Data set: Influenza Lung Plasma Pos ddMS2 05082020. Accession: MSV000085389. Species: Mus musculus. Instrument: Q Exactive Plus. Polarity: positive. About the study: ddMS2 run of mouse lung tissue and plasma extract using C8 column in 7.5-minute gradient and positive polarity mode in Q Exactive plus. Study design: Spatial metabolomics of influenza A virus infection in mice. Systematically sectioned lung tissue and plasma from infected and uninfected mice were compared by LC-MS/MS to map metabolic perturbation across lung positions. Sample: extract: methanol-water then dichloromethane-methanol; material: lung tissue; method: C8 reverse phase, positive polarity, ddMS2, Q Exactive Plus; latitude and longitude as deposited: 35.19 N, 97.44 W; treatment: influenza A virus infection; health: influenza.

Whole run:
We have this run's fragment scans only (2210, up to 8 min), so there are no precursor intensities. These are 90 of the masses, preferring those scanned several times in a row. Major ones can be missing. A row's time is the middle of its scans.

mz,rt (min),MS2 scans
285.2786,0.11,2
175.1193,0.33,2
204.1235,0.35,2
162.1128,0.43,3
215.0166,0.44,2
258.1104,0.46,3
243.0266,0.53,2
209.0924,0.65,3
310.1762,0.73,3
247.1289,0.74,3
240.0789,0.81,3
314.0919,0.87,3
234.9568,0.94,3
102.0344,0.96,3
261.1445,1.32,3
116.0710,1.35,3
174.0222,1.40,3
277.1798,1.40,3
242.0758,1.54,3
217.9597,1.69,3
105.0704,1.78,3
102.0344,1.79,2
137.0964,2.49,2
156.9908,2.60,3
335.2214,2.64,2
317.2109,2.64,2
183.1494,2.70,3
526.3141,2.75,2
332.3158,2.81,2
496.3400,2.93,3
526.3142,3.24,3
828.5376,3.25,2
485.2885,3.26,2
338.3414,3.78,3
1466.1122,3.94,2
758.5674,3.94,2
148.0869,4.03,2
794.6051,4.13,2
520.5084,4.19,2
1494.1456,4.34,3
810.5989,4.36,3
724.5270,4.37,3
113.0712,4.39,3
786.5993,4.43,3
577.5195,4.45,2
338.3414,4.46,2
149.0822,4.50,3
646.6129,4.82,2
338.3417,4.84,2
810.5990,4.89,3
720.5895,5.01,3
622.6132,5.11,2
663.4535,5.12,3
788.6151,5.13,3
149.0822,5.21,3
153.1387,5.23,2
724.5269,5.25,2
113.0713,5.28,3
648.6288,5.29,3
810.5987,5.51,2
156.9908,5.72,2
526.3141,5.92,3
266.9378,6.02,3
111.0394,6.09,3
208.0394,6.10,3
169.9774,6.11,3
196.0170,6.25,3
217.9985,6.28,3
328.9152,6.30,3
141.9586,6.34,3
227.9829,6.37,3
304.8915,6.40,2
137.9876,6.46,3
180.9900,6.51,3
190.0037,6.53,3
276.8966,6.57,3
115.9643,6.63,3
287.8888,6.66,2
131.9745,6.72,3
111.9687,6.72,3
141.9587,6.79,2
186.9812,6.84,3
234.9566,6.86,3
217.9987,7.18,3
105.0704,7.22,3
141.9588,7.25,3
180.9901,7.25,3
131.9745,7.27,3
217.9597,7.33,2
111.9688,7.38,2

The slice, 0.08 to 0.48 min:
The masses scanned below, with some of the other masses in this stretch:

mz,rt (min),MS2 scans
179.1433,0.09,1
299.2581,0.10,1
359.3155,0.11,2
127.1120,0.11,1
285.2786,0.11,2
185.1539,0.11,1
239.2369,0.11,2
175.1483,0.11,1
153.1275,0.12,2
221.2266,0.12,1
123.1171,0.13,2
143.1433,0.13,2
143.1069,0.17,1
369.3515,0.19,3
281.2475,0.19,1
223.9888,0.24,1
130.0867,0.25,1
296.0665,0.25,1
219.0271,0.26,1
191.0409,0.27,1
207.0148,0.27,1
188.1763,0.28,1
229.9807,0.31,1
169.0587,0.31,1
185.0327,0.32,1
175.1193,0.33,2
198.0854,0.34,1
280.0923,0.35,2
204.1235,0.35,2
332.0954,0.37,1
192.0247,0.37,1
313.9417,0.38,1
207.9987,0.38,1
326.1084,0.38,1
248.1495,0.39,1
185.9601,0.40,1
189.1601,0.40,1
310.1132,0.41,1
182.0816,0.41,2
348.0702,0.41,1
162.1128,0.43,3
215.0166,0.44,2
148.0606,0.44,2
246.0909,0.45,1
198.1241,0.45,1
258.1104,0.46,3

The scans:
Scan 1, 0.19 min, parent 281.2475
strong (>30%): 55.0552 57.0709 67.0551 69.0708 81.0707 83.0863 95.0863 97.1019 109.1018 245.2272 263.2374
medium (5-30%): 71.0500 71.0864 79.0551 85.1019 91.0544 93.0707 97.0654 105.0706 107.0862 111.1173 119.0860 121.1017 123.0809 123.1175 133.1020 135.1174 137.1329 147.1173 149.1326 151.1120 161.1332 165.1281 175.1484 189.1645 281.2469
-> Composition C18H33O2+; not identified further. (p = 1.00). Class: Fatty Acyls.
Assigned peaks: m/z 55.0552 C4H7+ | m/z 57.0709 C4H9+ | m/z 67.0551 C5H7+ | m/z 69.0708 C5H9+ | m/z 71.0500 C4H7O+ | m/z 71.0864 C5H11+ | m/z 79.0551 C6H7+ | m/z 81.0707 C6H9+ | m/z 83.0863 C6H11+ | m/z 85.1019 C6H13+ | m/z 91.0544 C7H7+ | m/z 93.0707 C7H9+ | m/z 95.0863 C7H11+ | m/z 97.0654 C6H9O+ | m/z 97.1019 C7H13+ | m/z 105.0706 C8H9+ | m/z 107.0862 C8H11+ | m/z 109.1018 C8H13+ | m/z 111.1173 C8H15+ | m/z 119.0860 C9H11+ | m/z 121.1017 C9H13+ | m/z 123.0809 C8H11O+ | m/z 123.1175 C9H15+ | m/z 133.1020 C10H13+ | m/z 135.1174 C10H15+ | m/z 137.1329 C10H17+ | m/z 147.1173 C11H15+ | m/z 149.1326 C11H17+ | m/z 151.1120 C10H15O+ | m/z 165.1281 C11H17O+ | m/z 245.2272 C18H29+ (loss of 2 H2O) | m/z 263.2374 C18H31O+ (loss of H2O) | m/z 281.2469 precursor

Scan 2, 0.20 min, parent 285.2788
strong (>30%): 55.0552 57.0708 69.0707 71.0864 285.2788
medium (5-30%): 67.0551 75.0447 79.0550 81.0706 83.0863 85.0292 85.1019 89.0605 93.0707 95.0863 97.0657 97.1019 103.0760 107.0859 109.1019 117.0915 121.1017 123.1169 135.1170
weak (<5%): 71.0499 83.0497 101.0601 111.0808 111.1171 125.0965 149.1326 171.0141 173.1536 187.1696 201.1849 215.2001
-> Tentative: Methyl heptadecanoate (C18H36O2, [M+H]+), CCCCCCCCCCCCCCCCC(=O)OC, or a close isomer. Lipid shorthand: FA 17:0 methyl ester. Chain isomers are possible. Belongs to Lipids and lipid-like molecules / Fatty Acyls.
Assigned peaks: m/z 57.0708 C4H9+ | m/z 67.0551 C5H7+ | m/z 69.0707 C5H9+ | m/z 71.0864 C5H11+ | m/z 81.0706 C6H9+ | m/z 83.0863 C6H11+ | m/z 95.0863 C7H11+ | m/z 103.0760 C5H11O2+ | m/z 285.2788 precursor

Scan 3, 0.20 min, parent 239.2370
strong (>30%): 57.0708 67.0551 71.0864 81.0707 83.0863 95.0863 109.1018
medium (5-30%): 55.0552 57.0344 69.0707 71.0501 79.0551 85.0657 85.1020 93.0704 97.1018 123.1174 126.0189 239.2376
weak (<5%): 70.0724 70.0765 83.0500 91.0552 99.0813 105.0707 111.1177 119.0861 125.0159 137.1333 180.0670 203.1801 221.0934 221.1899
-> Composition C16H31O+; not identified further. (p = 1.00). Class: Fatty Acyls.
Assigned peaks: m/z 55.0552 C4H7+ | m/z 57.0344 C3H5O+ | m/z 57.0708 C4H9+ | m/z 67.0551 C5H7+ | m/z 69.0707 C5H9+ | m/z 71.0501 C4H7O+ | m/z 71.0864 C5H11+ | m/z 79.0551 C6H7+ | m/z 81.0707 C6H9+ | m/z 83.0863 C6H11+ | m/z 85.0657 C5H9O+ | m/z 85.1020 C6H13+ | m/z 93.0704 C7H9+ | m/z 95.0863 C7H11+ | m/z 97.1018 C7H13+ | m/z 99.0813 C6H11O+ | m/z 109.1018 C8H13+ | m/z 123.1174 C9H15+ | m/z 137.1333 C10H17+ | m/z 239.2376 precursor

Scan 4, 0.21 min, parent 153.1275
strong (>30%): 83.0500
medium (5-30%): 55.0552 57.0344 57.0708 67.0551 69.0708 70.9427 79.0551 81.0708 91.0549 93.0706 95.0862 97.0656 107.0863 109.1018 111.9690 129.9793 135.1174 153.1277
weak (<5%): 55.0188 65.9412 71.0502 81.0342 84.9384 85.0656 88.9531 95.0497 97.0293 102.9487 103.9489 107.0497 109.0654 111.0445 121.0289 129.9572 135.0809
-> Composition C10H17O+; not identified further. (p = 1.00).
Assigned peaks: m/z 55.0188 C3H3O+ (loss of C7H14) | m/z 55.0552 C4H7+ (loss of C6H10O) | m/z 57.0344 C3H5O+ (loss of C7H12) | m/z 57.0708 C4H9+ (loss of C6H8O) | m/z 67.0551 C5H7+ (loss of C5H10O) | m/z 69.0708 C5H9+ (loss of C5H8O) | m/z 79.0551 C6H7+ (loss of C4H10O) | m/z 81.0708 C6H9+ (loss of C4H8O) | m/z 83.0500 C5H7O+ (loss of C5H10) | m/z 91.0549 C7H7+ | m/z 93.0706 C7H9+ (loss of C3H8O) | m/z 95.0497 C6H7O+ (loss of C4H10) | m/z 95.0862 C7H11+ (loss of C3H6O) | m/z 97.0656 C6H9O+ (loss of C4H8) | m/z 107.0863 C8H11+ (loss of C2H6O) | m/z 109.1018 C8H13+ (loss of C2H4O) | m/z 135.1174 C10H15+ (loss of H2O) | m/z 153.1277 precursor

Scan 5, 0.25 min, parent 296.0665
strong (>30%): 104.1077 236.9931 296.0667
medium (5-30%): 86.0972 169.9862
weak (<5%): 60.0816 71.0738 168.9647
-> Best structure, with high confidence: Glycero-3-phosphocholine, C[N+](C)(C)CCOP(=O)([O-])OCC(O)CO (C8H20NO6P, [M+K]+). (p = 0.95). Class: Glycerophospholipids.
Assigned peaks: m/z 86.0972 C5H12N+ | m/z 104.1077 C5H14NO+ choline | m/z 236.9931 C5H11KO6P+ (piece *CCOP(=O)([O-])OCC(O)CO) | m/z 296.0667 precursor
Candidates for C8H20NO6P [M+K]+, with the chance of each: Glycero-3-phosphocholine, C[N+](C)(C)CCOP(=O)([O-])OCC(O)CO (95%) | something else (5%)

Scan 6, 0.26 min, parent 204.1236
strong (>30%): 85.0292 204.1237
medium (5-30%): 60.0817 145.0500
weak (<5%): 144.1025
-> Composition C9H18NO4+; not identified further. (p = 1.00). Class: Carboxylic acids and derivatives.
Assigned peaks: m/z 60.0817 C3H10N+ | m/z 85.0292 C4H5O2+ | m/z 145.0500 C6H9O4+ (loss of C3H9N) | m/z 204.1237 precursor

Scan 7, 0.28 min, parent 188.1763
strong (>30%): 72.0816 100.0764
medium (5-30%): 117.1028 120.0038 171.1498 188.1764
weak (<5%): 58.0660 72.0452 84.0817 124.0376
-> C9H21N3O, seen as [M+H]+. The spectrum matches N1-Acetylspermidine, CC(=O)NCCCNCCCCN (MSI level 2). (Organic acids and derivatives / Carboximidic acids and derivatives).
Assigned peaks: m/z 58.0660 C3H8N+ | m/z 72.0452 C3H6NO+ | m/z 72.0816 C4H10N+ (piece *CCCCN) | m/z 84.0817 C5H10N+ | m/z 100.0764 C5H10NO+ (piece *CCCNC(C)=O) | m/z 117.1028 C5H13N2O+ (piece *NCCCNC(C)=O) | m/z 171.1498 C9H19N2O+ (loss of NH3) | m/z 188.1764 precursor

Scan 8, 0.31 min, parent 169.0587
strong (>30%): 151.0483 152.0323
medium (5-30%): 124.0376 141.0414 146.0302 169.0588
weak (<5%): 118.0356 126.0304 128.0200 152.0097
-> Best structure, with high confidence: Glutamine, NC(=O)CCC(N)C(=O)O (C5H10N2O3, [M+Na]+). (p = 0.92). Class: Carboxylic acids and derivatives.
Assigned peaks: m/z 124.0376 C4H7NNaO2+ (loss of CH3NO) | m/z 151.0483 C5H8N2NaO2+ (loss of H2O) | m/z 152.0323 C5H7NNaO3+ (loss of NH3) | m/z 169.0588 precursor
Candidates for C5H10N2O3 [M+Na]+, with the chance of each: Glutamine, NC(=O)CCC(N)C(=O)O (92%) | something else (8%)

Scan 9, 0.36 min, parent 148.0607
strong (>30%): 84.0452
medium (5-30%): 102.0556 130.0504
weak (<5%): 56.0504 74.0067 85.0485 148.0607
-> Level 2: glutamic acid | C5H9NO4 | [M+H]+ | NC(CCC(=O)O)C(=O)O. Compound class: Carboxylic acids and derivatives.
Assigned peaks: m/z 56.0504 C3H6N+ (loss of C2H4O4) | m/z 84.0452 C4H6NO+ (loss of CH2O2 + H2O) | m/z 102.0556 C4H8NO2+ (loss of CH2O2) | m/z 130.0504 C5H8NO3+ (loss of H2O) | m/z 148.0607 precursor

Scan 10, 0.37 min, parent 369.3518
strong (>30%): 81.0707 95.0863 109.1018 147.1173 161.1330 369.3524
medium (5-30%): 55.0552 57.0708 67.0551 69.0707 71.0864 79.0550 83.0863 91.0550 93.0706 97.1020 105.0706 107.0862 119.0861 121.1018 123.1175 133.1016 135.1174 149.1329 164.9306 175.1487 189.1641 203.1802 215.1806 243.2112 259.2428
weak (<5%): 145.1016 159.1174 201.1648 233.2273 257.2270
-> Composition C27H45+; not identified further. (p = 1.00). Class: Steroids and steroid derivatives.
Assigned peaks: m/z 55.0552 C4H7+ | m/z 57.0708 C4H9+ | m/z 67.0551 C5H7+ | m/z 69.0707 C5H9+ | m/z 71.0864 C5H11+ | m/z 79.0550 C6H7+ | m/z 81.0707 C6H9+ | m/z 83.0863 C6H11+ | m/z 91.0550 C7H7+ | m/z 93.0706 C7H9+ | m/z 95.0863 C7H11+ | m/z 97.1020 C7H13+ | m/z 105.0706 C8H9+ | m/z 107.0862 C8H11+ | m/z 109.1018 C8H13+ | m/z 119.0861 C9H11+ | m/z 121.1018 C9H13+ | m/z 123.1175 C9H15+ | m/z 133.1016 C10H13+ | m/z 135.1174 C10H15+ | m/z 145.1016 C11H13+ | m/z 147.1173 C11H15+ | m/z 149.1329 C11H17+ | m/z 159.1174 C12H15+ | m/z 161.1330 C12H17+ | m/z 175.1487 C13H19+ | m/z 189.1641 C14H21+ | m/z 201.1648 C15H21+ | m/z 203.1802 C15H23+ | m/z 215.1806 C16H23+ | m/z 233.2273 C17H29+ | m/z 243.2112 C18H27+ | m/z 257.2270 C19H29+ | m/z 259.2428 C19H31+ | m/z 369.3524 precursor

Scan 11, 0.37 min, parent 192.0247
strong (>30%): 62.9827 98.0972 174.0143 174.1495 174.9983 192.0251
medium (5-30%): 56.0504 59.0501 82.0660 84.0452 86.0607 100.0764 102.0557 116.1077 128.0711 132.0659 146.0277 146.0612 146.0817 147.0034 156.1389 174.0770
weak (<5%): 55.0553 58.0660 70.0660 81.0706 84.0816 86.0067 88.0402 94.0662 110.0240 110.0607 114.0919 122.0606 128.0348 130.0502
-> Appears at about the same time as scan 9, and together they fit one molecule, C5H9NO4, as [M+H]+ there and [M+2Na-H]+ here. Going by this scan only: Neutral losses: NH3 to 174.9983, H2O to 174.0143, CH3NO to 147.0034, C5H7NO3 to 62.9827.

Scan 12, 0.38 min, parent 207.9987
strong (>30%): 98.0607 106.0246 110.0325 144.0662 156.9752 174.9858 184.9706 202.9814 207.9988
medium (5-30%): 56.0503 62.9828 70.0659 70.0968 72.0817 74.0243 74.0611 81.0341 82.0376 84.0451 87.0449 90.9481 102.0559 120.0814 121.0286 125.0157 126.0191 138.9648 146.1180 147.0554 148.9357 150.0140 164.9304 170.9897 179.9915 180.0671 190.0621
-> No annotation.

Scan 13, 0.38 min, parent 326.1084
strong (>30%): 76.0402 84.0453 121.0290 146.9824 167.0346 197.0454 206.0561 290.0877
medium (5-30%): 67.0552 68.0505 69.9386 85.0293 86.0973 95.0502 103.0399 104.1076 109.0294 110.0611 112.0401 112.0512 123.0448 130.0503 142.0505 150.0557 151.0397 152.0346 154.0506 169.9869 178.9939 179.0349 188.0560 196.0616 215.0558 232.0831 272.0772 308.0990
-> [M+H]+ of C11H19NO10; best candidate, uncertain: N-Glycolylneuraminic acid, O=C(CO)NC1C(O)CC(O)(C(=O)O)OC1C(O)C(O)CO. (p = 0.59). Class: Organooxygen compounds.
Assigned peaks: m/z 67.0552 C5H7+ | m/z 68.0505 C4H6N+ | m/z 76.0402 C2H6NO2+ | m/z 84.0453 C4H6NO+ | m/z 85.0293 C4H5O2+ | m/z 86.0973 C5H12N+ | m/z 95.0502 C6H7O+ | m/z 103.0399 C4H7O3+ | m/z 104.1076 C5H14NO+ | m/z 109.0294 C6H5O2+ | m/z 110.0611 C6H8NO+ | m/z 112.0401 C5H6NO2+ | m/z 121.0290 C7H5O2+ | m/z 123.0448 C7H7O2+ | m/z 130.0503 C5H8NO3+ | m/z 142.0505 C6H8NO3+ | m/z 150.0557 C8H8NO2+ | m/z 151.0397 C8H7O3+ | m/z 152.0346 C7H6NO3+ | m/z 154.0506 C7H8NO3+ | m/z 167.0346 C8H7O4+ | m/z 179.0349 C9H7O4+ | m/z 188.0560 C7H10NO5+ | m/z 196.0616 C9H10NO4+ | m/z 197.0454 C9H9O5+ | m/z 215.0558 C9H11O6+ | m/z 232.0831 C9H14NO6+ (loss of C2H6O4) | m/z 272.0772 C11H14NO7+ (loss of 3 H2O) | m/z 290.0877 C11H16NO8+ (loss of 2 H2O) | m/z 308.0990 C11H18NO9+ (loss of H2O)
Candidates for C11H19NO10 [M+H]+, with the chance of each: N-Glycolylneuraminic acid, O=C(CO)NC1C(O)CC(O)(C(=O)O)OC1C(O)C(O)CO (59%) | O=C(CO)NC1(O)C(O)CC(C(=O)O)OC1C(O)C(O)CO (7%) | NC1C(O)CC(OC(=O)CO)(C(=O)O)OC1C(O)C(O)CO (5%) | O=C(CO)NC(C(O)CC(=O)C(=O)O)C(O)C(O)C(O)CO (5%) | O=C(CO)NC1C(O)CC(O)(C(=O)O)OC(C(O)CO)C1O (5%) | something else (19%)

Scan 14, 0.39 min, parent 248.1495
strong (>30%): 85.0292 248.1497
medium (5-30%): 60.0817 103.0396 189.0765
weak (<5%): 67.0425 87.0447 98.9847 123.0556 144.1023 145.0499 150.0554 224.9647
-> Lipid CAR 4:0;O (C11H21NO5, [M+H]+), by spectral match. (acylcarnitine).
Assigned peaks: m/z 60.0817 C3H10N+ | m/z 85.0292 C4H5O2+ | m/z 103.0396 C4H7O3+ | m/z 144.1023 C7H14NO2+ | m/z 189.0765 C8H13O5+ (loss of C3H9N) | m/z 248.1497 precursor

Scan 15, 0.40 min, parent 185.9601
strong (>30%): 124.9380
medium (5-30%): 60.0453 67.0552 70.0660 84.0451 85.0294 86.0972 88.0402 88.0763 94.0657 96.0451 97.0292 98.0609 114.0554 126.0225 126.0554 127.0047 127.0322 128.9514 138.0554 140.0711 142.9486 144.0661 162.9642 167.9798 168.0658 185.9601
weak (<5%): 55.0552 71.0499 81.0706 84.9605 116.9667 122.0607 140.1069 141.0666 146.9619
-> No annotation.

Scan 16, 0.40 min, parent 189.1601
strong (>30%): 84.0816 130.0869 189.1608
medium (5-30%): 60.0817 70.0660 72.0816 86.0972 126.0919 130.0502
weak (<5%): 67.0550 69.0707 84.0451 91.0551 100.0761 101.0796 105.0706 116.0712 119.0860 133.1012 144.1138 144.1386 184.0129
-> Composition C9H21N2O2+; not identified further. (p = 1.00). Class: Carboxylic acids and derivatives.
Assigned peaks: m/z 60.0817 C3H10N+ | m/z 70.0660 C4H8N+ | m/z 72.0816 C4H10N+ | m/z 84.0451 C4H6NO+ | m/z 84.0816 C5H10N+ | m/z 86.0972 C5H12N+ | m/z 91.0551 C7H7+ | m/z 126.0919 C7H12NO+ | m/z 130.0869 C6H12NO2+ (loss of C3H9N) | m/z 189.1608 precursor

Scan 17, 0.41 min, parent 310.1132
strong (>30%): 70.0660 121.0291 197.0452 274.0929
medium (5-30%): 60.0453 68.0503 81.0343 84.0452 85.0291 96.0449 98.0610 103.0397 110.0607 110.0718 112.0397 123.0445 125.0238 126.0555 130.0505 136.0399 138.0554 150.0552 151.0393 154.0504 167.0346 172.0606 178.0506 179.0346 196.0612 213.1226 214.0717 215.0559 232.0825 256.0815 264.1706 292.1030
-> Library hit: N-acetylneuraminate; C11H19NO9; [M+H]+; CC(=O)NC1C(O)CC(O)(C(=O)O)OC1C(O)C(O)CO. Could also be Aceneuramic acid (CC(=O)NC(C(O)CC(=O)C(=O)O)C(O)C(O)C(O)CO). Belongs to Organooxygen compounds.
Assigned peaks: m/z 60.0453 C2H6NO+ | m/z 68.0503 C4H6N+ | m/z 81.0343 C5H5O+ | m/z 84.0452 C4H6NO+ | m/z 85.0291 C4H5O2+ | m/z 96.0449 C5H6NO+ | m/z 103.0397 C4H7O3+ | m/z 110.0607 C6H8NO+ | m/z 112.0397 C5H6NO2+ | m/z 121.0291 C7H5O2+ | m/z 123.0445 C7H7O2+ | m/z 126.0555 C6H8NO2+ | m/z 130.0505 C5H8NO3+ | m/z 136.0399 C7H6NO2+ | m/z 138.0554 C7H8NO2+ | m/z 150.0552 C8H8NO2+ | m/z 151.0393 C8H7O3+ | m/z 154.0504 C7H8NO3+ | m/z 167.0346 C8H7O4+ | m/z 172.0606 C7H10NO4+ | m/z 178.0506 C9H8NO3+ | m/z 179.0346 C9H7O4+ | m/z 196.0612 C9H10NO4+ | m/z 197.0452 C9H9O5+ | m/z 214.0717 C9H12NO5+ | m/z 215.0559 C9H11O6+ | m/z 232.0825 C9H14NO6+ (loss of C2H6O3) | m/z 274.0929 C11H16NO7+ (loss of 2 H2O)

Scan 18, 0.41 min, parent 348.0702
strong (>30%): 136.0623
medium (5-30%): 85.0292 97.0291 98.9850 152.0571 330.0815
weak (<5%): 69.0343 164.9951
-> Comes out with scan 17, and together they fit one molecule, C11H19NO9, as [M+H]+ there and [M+K]+ here. Without that clue: C10H14N5O7P, [M+H]+: 3'-AMP or an isomer (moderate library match). Nc1ncnc2c1ncn2C1OC(CO)C(OP(=O)(O)O)C1O Ambiguous: adenosine 5'-monophosphate (Nc1ncnc2c1ncn2C1OC(COP(=O)(O)O)C(O)C1O) fits too.
Assigned peaks: m/z 85.0292 C4H5O2+ | m/z 97.0291 C5H5O2+ | m/z 98.9850 H4O4P+

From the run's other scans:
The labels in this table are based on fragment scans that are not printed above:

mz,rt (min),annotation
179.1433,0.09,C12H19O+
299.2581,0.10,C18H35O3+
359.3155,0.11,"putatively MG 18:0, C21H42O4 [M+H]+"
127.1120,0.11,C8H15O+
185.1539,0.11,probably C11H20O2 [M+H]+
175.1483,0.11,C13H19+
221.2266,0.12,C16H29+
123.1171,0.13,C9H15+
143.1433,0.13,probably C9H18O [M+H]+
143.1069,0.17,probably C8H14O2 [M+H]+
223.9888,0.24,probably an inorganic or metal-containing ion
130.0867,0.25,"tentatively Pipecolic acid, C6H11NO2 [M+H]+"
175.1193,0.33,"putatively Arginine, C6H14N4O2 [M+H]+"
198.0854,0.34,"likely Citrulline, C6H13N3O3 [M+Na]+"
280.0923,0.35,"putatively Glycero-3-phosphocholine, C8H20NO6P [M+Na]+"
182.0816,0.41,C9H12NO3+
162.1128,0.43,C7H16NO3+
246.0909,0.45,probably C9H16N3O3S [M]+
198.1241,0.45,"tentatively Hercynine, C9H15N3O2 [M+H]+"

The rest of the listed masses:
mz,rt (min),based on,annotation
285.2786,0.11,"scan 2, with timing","tentatively Methyl heptadecanoate or an isomer, C18H36O2 [M+H]+, often an added standard, though it may just be [2M+H]+ of the molecule that gives 143.1433 (C9H18O)"
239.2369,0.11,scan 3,C16H31O+
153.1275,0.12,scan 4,C10H17O+
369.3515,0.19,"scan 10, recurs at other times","C27H45+ (perhaps background, or a peak's tail)"
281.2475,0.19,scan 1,C18H33O2+
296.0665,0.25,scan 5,"Glycero-3-phosphocholine, C8H20NO6P [M+K]+"
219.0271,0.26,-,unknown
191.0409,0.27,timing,probably [M+2Na-H]+ of the molecule that gives 169.0587 (Glutamine)
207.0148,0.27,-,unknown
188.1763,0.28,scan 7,"putatively N1-Acetylspermidine, C9H21N3O [M+H]+"
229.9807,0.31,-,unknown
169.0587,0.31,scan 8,"Glutamine, C5H10N2O3 [M+Na]+"
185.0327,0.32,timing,probably [M+K]+ of the molecule that gives 169.0587 (Glutamine)
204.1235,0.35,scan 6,C9H18NO4+
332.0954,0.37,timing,probably [M+Na]+ of the molecule that gives 310.1132 (putatively N-acetylneuraminate or an isomer)
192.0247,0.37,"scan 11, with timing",probably [M+2Na-H]+ of the molecule that gives 148.0606 (putatively glutamic acid)
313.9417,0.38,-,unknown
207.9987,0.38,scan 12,unknown
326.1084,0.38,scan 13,"tentatively N-Glycolylneuraminic acid, C11H19NO10 [M+H]+"
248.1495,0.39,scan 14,"putatively CAR 4:0;O, C11H21NO5 [M+H]+"
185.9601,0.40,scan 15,unknown
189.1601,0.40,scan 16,C9H21N2O2+
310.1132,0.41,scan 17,"putatively N-acetylneuraminate or an isomer, C11H19NO9 [M+H]+"
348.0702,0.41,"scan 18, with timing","tentatively 3'-AMP or an isomer, C10H14N5O7P [M+H]+, though it may just be [M+K]+ of the molecule that gives 310.1132 (putatively N-acetylneuraminate or an isomer)"
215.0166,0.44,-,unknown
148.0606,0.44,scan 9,"putatively glutamic acid, C5H9NO4 [M+H]+"
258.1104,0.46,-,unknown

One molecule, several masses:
- At 0.31 min, 3 masses probably come from one molecule, Glutamine (C5H10N2O3): 169.0587 [M+Na]+, 185.0327 [M+K]+ and 191.0409 [M+2Na-H]+.
- At 0.41 min, 2 masses probably come from one molecule, putatively N-acetylneuraminate or an isomer (C11H19NO9): 310.1132 [M+H]+ and 332.0954 [M+Na]+.
- At 0.44 min, 2 masses probably come from one molecule, putatively glutamic acid (C5H9NO4): 148.0606 [M+H]+ and 192.0247 [M+2Na-H]+.